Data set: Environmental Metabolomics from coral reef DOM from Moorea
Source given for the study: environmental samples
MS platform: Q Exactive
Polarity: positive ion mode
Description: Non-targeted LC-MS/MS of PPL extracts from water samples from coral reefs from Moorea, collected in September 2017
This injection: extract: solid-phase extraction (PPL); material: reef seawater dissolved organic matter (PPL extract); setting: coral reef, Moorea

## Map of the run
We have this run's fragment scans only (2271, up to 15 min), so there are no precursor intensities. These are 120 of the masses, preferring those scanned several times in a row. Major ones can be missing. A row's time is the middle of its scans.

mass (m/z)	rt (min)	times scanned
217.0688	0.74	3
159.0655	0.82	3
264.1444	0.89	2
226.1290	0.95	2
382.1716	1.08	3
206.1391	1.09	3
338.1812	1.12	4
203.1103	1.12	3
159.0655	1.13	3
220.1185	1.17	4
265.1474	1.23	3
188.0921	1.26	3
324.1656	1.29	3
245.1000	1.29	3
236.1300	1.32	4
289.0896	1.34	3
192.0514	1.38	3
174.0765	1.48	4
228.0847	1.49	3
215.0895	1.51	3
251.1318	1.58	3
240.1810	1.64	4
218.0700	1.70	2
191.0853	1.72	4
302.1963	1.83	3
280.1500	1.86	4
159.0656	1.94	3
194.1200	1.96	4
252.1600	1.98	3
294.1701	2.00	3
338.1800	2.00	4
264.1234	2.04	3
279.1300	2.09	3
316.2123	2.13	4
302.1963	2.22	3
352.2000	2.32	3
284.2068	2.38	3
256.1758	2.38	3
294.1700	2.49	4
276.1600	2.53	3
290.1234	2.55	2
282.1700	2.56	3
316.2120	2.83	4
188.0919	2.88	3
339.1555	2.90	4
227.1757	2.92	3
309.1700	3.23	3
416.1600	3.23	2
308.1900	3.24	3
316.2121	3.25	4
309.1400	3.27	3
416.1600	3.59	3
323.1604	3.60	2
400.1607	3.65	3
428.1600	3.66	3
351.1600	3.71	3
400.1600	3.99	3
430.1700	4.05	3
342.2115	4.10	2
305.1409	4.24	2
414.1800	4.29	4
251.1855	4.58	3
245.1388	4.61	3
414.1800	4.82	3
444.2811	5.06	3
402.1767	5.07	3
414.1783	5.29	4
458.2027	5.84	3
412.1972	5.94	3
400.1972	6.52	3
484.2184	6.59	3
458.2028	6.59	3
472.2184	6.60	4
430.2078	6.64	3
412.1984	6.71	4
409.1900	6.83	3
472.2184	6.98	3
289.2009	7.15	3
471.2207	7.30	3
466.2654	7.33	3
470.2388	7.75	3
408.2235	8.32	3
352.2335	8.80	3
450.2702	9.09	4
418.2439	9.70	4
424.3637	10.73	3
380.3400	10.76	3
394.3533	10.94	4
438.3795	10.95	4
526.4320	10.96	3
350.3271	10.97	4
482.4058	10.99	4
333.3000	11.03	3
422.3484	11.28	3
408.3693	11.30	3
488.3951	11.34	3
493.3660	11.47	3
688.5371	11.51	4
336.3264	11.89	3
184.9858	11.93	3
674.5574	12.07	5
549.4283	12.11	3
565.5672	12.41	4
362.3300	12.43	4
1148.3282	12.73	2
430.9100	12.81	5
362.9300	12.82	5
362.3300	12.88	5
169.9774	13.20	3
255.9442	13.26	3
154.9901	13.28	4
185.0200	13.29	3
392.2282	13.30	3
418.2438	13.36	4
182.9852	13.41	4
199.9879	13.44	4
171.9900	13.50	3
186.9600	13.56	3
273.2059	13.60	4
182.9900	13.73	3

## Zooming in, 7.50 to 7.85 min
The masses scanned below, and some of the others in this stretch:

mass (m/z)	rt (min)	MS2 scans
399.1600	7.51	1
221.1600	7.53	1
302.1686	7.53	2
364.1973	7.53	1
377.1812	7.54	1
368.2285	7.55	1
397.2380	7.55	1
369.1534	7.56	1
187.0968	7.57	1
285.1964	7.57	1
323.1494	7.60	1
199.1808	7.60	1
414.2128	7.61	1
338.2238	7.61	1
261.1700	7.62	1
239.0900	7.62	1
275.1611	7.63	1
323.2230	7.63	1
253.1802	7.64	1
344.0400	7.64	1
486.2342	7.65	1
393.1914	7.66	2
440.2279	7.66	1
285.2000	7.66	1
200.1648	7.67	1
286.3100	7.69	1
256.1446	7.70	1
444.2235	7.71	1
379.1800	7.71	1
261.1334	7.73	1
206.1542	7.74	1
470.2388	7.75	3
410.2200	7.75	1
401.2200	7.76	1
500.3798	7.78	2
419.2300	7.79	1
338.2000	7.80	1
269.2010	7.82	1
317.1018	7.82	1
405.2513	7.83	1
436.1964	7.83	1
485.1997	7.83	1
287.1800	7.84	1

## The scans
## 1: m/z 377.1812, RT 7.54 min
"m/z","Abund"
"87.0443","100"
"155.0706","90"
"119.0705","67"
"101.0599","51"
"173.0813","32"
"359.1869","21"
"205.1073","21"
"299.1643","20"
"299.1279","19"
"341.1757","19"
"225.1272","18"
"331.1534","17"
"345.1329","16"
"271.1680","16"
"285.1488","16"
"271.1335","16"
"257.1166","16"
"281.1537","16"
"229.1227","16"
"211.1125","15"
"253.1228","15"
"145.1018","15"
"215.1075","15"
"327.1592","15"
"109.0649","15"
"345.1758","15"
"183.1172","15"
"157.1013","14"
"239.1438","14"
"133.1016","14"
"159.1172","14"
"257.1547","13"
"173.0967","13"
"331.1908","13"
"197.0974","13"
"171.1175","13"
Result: Fragments: 155.0706 C8H11O3+, 119.0705 C5H11O3+, 101.0599 C5H9O2+, 87.0443 C4H7O2+. C17H29O9+; most likely C17H28O9 as [M+H]+. No structure assigned.

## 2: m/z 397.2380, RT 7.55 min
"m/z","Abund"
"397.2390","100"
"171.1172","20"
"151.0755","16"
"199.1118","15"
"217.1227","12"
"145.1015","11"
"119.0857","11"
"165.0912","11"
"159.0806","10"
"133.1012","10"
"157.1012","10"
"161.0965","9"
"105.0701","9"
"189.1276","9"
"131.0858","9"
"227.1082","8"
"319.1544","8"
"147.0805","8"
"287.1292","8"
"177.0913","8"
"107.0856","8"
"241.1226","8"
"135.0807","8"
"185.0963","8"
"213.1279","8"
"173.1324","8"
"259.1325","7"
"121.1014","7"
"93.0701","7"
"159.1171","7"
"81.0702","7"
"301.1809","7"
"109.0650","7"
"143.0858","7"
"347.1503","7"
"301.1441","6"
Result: Fragment formulas: 171.1172 C13H15+, 151.0755 C9H11O2+. Composition C25H33O4+; not identified further.

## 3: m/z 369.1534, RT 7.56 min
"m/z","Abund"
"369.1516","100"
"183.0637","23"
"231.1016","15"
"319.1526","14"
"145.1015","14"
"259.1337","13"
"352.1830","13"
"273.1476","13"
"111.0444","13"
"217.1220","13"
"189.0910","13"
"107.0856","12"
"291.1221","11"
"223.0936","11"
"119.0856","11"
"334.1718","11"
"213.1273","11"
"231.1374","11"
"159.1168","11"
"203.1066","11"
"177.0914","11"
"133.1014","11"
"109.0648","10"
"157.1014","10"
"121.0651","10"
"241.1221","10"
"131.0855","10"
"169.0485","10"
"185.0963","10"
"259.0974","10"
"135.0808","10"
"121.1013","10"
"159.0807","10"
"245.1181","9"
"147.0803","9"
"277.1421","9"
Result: C16H26NaO8+; most likely C16H26O8 as [M+Na]+. No structure assigned. A better scan would help confirm this.

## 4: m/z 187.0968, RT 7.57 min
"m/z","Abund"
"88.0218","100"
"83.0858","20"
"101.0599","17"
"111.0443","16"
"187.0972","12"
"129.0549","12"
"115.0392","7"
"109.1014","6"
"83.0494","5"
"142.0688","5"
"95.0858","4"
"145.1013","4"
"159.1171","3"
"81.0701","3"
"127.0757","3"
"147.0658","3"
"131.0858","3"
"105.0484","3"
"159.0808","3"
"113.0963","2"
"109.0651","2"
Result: Fragment formulas: 129.0549 C6H9O3+, 115.0392 C5H7O3+, 111.0443 C6H7O2+, 109.1014 C8H13+, 101.0599 C5H9O2+, 83.0858 C6H11+. Composition C9H15O4+; not identified further. May be an in-source fragment.

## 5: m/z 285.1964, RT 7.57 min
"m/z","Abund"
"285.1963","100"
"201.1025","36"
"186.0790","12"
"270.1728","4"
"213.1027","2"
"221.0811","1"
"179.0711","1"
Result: Peaks explained: 213.1027 C13H13N2O+, 201.1025 C12H13N2O+. Ion formula probably C18H25N2O+.

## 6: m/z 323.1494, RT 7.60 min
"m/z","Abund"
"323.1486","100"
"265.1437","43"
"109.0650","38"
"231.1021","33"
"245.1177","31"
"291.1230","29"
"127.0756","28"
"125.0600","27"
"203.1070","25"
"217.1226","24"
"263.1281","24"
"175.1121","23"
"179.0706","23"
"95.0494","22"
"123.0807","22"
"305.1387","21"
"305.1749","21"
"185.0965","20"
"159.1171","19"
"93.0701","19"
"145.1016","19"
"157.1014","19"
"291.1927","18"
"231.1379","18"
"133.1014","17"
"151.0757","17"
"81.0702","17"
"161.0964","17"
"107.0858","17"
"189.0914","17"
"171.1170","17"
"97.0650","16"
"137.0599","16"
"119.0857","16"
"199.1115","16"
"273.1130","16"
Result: Assigned product ions: 265.1437 C15H21O4+, 109.0650 C7H9O+. Composition C17H23O6+; not identified further.

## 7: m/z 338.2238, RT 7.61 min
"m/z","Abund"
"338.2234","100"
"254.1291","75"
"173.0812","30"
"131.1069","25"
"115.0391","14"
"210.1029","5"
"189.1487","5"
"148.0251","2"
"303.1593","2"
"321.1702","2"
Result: By mass alone: 131.1069 C7H15O2+, 115.0391 C5H7O3+.

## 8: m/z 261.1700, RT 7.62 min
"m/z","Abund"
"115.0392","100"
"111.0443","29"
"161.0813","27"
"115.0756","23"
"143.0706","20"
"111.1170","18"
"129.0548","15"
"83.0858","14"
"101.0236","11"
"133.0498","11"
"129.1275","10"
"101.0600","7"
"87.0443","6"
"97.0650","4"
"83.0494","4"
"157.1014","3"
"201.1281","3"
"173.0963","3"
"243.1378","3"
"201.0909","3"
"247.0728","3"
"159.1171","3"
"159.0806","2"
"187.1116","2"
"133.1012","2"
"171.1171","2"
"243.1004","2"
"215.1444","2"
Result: C13H25O5+; most likely C13H24O5 as [M+H]+. No structure assigned. A better scan would help confirm this.

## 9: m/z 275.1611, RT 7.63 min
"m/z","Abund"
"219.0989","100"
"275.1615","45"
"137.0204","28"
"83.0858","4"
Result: Fragment formulas: 219.0989 C11H16NaO3+, 137.0204 C5H6NaO3+. Ion formula probably C15H24NaO3+.

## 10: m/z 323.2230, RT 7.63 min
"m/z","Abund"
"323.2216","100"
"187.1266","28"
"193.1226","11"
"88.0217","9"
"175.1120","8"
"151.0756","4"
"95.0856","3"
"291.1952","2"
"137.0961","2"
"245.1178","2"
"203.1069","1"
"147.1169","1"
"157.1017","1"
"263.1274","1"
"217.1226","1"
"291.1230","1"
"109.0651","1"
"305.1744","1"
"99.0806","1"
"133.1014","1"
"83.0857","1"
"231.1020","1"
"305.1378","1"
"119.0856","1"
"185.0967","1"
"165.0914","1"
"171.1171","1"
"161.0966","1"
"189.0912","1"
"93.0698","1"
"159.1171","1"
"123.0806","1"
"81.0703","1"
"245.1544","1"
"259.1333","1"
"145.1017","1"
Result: Composition C19H31O4+; not identified further. A better scan would help confirm this.

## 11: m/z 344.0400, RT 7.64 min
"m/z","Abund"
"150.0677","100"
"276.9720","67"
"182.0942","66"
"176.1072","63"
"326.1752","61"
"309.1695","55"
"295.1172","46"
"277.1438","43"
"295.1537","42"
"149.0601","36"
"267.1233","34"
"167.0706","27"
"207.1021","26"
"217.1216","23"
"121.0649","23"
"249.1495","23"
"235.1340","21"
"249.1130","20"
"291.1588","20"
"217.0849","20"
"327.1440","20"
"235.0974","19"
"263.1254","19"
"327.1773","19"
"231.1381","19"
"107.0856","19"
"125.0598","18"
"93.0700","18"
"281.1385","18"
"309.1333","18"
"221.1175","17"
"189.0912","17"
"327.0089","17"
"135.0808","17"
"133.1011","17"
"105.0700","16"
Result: By mass alone: 135.0808 C9H11O+, 125.0598 C7H9O2+, 121.0649 C8H9O+, 107.0856 C8H11+, 93.0700 C7H9+.

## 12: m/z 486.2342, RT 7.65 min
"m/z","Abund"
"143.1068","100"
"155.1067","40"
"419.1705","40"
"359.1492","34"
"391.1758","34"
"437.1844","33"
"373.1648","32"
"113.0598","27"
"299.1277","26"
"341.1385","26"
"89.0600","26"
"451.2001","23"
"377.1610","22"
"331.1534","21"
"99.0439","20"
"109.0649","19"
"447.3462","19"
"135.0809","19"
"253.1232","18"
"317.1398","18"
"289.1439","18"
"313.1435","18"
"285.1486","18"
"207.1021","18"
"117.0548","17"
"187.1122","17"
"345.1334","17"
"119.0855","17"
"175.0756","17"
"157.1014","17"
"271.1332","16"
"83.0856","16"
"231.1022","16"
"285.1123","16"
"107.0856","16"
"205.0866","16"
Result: Fragment formulas: 419.1705 C22H27O8+, 391.1758 C21H27O7+, 373.1648 C21H25O6+, 359.1492 C20H23O6+, 155.1067 C9H15O2+, 143.1068 C8H15O2+. Ion formula probably C23H36NO10+.

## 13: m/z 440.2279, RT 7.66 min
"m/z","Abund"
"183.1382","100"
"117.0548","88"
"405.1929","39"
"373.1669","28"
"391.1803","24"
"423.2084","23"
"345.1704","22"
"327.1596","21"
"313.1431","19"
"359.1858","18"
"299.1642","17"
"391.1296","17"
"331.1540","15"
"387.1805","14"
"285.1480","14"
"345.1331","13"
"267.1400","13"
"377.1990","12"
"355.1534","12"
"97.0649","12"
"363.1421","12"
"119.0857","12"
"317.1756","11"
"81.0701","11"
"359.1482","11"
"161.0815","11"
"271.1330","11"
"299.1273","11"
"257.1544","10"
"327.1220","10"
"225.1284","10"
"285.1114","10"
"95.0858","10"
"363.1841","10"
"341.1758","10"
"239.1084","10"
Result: Fragments: 345.1704 C20H25O5+, 183.1382 C11H19O2+, 117.0548 C5H9O3+. C22H34NO8+; most likely C22H30O8 as [M+NH4]+. No structure assigned.

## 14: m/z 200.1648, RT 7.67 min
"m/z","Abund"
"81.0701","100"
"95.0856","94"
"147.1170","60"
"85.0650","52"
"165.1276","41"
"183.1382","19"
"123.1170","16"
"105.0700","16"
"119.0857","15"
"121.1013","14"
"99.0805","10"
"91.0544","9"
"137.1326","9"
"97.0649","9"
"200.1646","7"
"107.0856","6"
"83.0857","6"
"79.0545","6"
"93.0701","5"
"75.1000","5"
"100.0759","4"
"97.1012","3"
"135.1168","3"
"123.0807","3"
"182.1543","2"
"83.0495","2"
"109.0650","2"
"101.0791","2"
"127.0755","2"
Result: Fragments: 95.0856 C7H11+, 81.0701 C6H9+. Composition C11H22NO2+; not identified further.

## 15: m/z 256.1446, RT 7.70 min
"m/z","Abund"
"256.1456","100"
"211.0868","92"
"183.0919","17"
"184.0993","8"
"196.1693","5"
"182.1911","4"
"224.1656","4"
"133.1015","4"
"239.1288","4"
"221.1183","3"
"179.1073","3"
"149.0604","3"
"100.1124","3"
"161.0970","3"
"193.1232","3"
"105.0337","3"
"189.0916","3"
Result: Peaks explained: 211.0868 C13H11N2O+, 183.0919 C12H11N2+, 133.1015 C10H13+. C15H18N3O+; most likely C15H17N3O as [M+H]+. No structure assigned.

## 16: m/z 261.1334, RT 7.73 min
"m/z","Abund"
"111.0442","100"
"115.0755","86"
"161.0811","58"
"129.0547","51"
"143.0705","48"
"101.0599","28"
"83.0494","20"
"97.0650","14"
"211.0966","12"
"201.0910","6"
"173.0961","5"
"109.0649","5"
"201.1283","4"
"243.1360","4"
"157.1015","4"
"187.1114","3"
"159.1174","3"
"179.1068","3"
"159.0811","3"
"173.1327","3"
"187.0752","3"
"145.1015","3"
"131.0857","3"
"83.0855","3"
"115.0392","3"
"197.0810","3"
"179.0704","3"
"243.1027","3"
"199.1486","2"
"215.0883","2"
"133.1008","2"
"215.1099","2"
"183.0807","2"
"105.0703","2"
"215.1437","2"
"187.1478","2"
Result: Assigned ions: 115.0755 C6H11O2+, 111.0442 C6H7O2+. C12H21O6+; most likely C12H20O6 as [M+H]+. No structure assigned.

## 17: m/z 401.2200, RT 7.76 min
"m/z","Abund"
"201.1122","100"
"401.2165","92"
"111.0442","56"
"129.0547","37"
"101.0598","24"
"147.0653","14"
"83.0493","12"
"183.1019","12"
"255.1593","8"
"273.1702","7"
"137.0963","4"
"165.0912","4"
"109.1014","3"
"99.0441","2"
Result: Ion formula probably C21H29N4O4+. May be an in-source fragment.

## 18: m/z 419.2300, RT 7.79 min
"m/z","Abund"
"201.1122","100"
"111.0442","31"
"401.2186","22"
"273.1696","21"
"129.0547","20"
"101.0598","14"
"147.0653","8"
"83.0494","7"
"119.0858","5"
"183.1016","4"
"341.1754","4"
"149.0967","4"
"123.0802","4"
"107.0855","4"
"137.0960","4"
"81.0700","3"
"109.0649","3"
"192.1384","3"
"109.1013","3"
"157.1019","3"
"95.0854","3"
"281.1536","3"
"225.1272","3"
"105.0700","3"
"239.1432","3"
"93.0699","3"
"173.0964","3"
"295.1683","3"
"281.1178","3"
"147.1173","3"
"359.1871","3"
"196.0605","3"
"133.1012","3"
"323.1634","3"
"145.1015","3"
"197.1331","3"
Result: [M+H]+ of C20H34O9; probably (AA-BD)2 linear, O=C(O)CCCCC(=O)OCCCCOC(=O)CCCCC(=O)OCCCCO or a near isomer.
Possible structures for C20H34O9 [M+H]+ (probability): (AA-BD)2 linear, O=C(O)CCCCC(=O)OCCCCOC(=O)CCCCC(=O)OCCCCO 0.18; other 0.82

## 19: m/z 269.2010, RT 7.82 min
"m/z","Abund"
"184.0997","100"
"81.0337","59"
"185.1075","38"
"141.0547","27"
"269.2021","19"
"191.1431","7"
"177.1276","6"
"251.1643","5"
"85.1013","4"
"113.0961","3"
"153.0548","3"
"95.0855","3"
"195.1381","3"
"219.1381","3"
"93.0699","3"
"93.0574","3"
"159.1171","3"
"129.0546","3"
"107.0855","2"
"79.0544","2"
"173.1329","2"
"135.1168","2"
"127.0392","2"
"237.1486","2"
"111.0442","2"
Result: Likely 6PPD, CC(C)CC(C)Nc1ccc(Nc2ccccc2)cc1 (C18H24N2, [M+H]+). A better scan would help confirm this.
Possible structures for C18H24N2 [M+H]+ (probability): 6PPD, CC(C)CC(C)Nc1ccc(Nc2ccccc2)cc1 0.72; other 0.28

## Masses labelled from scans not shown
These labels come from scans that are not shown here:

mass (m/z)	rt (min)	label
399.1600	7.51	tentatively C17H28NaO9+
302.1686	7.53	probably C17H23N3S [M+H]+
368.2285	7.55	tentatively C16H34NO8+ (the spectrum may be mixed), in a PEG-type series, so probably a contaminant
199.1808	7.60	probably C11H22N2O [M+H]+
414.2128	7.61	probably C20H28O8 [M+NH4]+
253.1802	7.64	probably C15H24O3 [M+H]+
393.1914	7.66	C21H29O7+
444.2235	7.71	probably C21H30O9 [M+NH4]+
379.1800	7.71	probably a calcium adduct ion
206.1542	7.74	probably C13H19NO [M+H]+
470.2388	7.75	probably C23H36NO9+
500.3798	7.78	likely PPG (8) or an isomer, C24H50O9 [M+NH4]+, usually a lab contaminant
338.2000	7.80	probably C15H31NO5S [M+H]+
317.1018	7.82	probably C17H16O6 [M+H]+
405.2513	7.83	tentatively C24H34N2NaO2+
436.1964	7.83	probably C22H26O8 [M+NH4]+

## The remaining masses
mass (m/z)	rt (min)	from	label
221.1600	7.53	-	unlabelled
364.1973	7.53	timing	probably [M+NH4]+ of the molecule that gives 369.1534 (C16H26O8)
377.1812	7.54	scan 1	probably C17H28O9 [M+H]+
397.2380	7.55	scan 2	C25H33O4+
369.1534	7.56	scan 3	probably C16H26O8 [M+Na]+
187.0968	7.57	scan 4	probably C9H15O4+
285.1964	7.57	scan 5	tentatively C18H25N2O+
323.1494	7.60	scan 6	C17H23O6+
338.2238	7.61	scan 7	unlabelled
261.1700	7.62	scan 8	probably C13H24O5 [M+H]+
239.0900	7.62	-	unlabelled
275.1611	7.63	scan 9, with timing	probably [M+Na]+ of the molecule that gives 253.1802 (C15H24O3)
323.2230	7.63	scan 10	probably C19H31O4+
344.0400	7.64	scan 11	unlabelled
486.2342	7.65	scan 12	tentatively C23H36NO10+
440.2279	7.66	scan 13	probably C22H30O8 [M+NH4]+
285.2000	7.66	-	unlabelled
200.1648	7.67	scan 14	C11H22NO2+
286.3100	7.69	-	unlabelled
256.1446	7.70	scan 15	probably C15H17N3O [M+H]+
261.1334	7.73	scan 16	probably C12H20O6 [M+H]+
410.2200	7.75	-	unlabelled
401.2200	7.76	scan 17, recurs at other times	tentatively C21H29N4O4+ (perhaps background, or a peak's tail)
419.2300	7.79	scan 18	likely (AA-BD)2 linear or an isomer, C20H34O9 [M+H]+, usually a lab contaminant
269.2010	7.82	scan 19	likely 6PPD, C18H24N2 [M+H]+, usually a lab contaminant
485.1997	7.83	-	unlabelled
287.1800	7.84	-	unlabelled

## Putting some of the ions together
- At 7.56 min, 2 masses probably come from one molecule, C16H26O8: 369.1534 [M+Na]+ and 364.1973 [M+NH4]+.
- At 7.64 min, 2 masses probably come from one molecule, C15H24O3: 253.1802 [M+H]+ and 275.1611 [M+Na]+.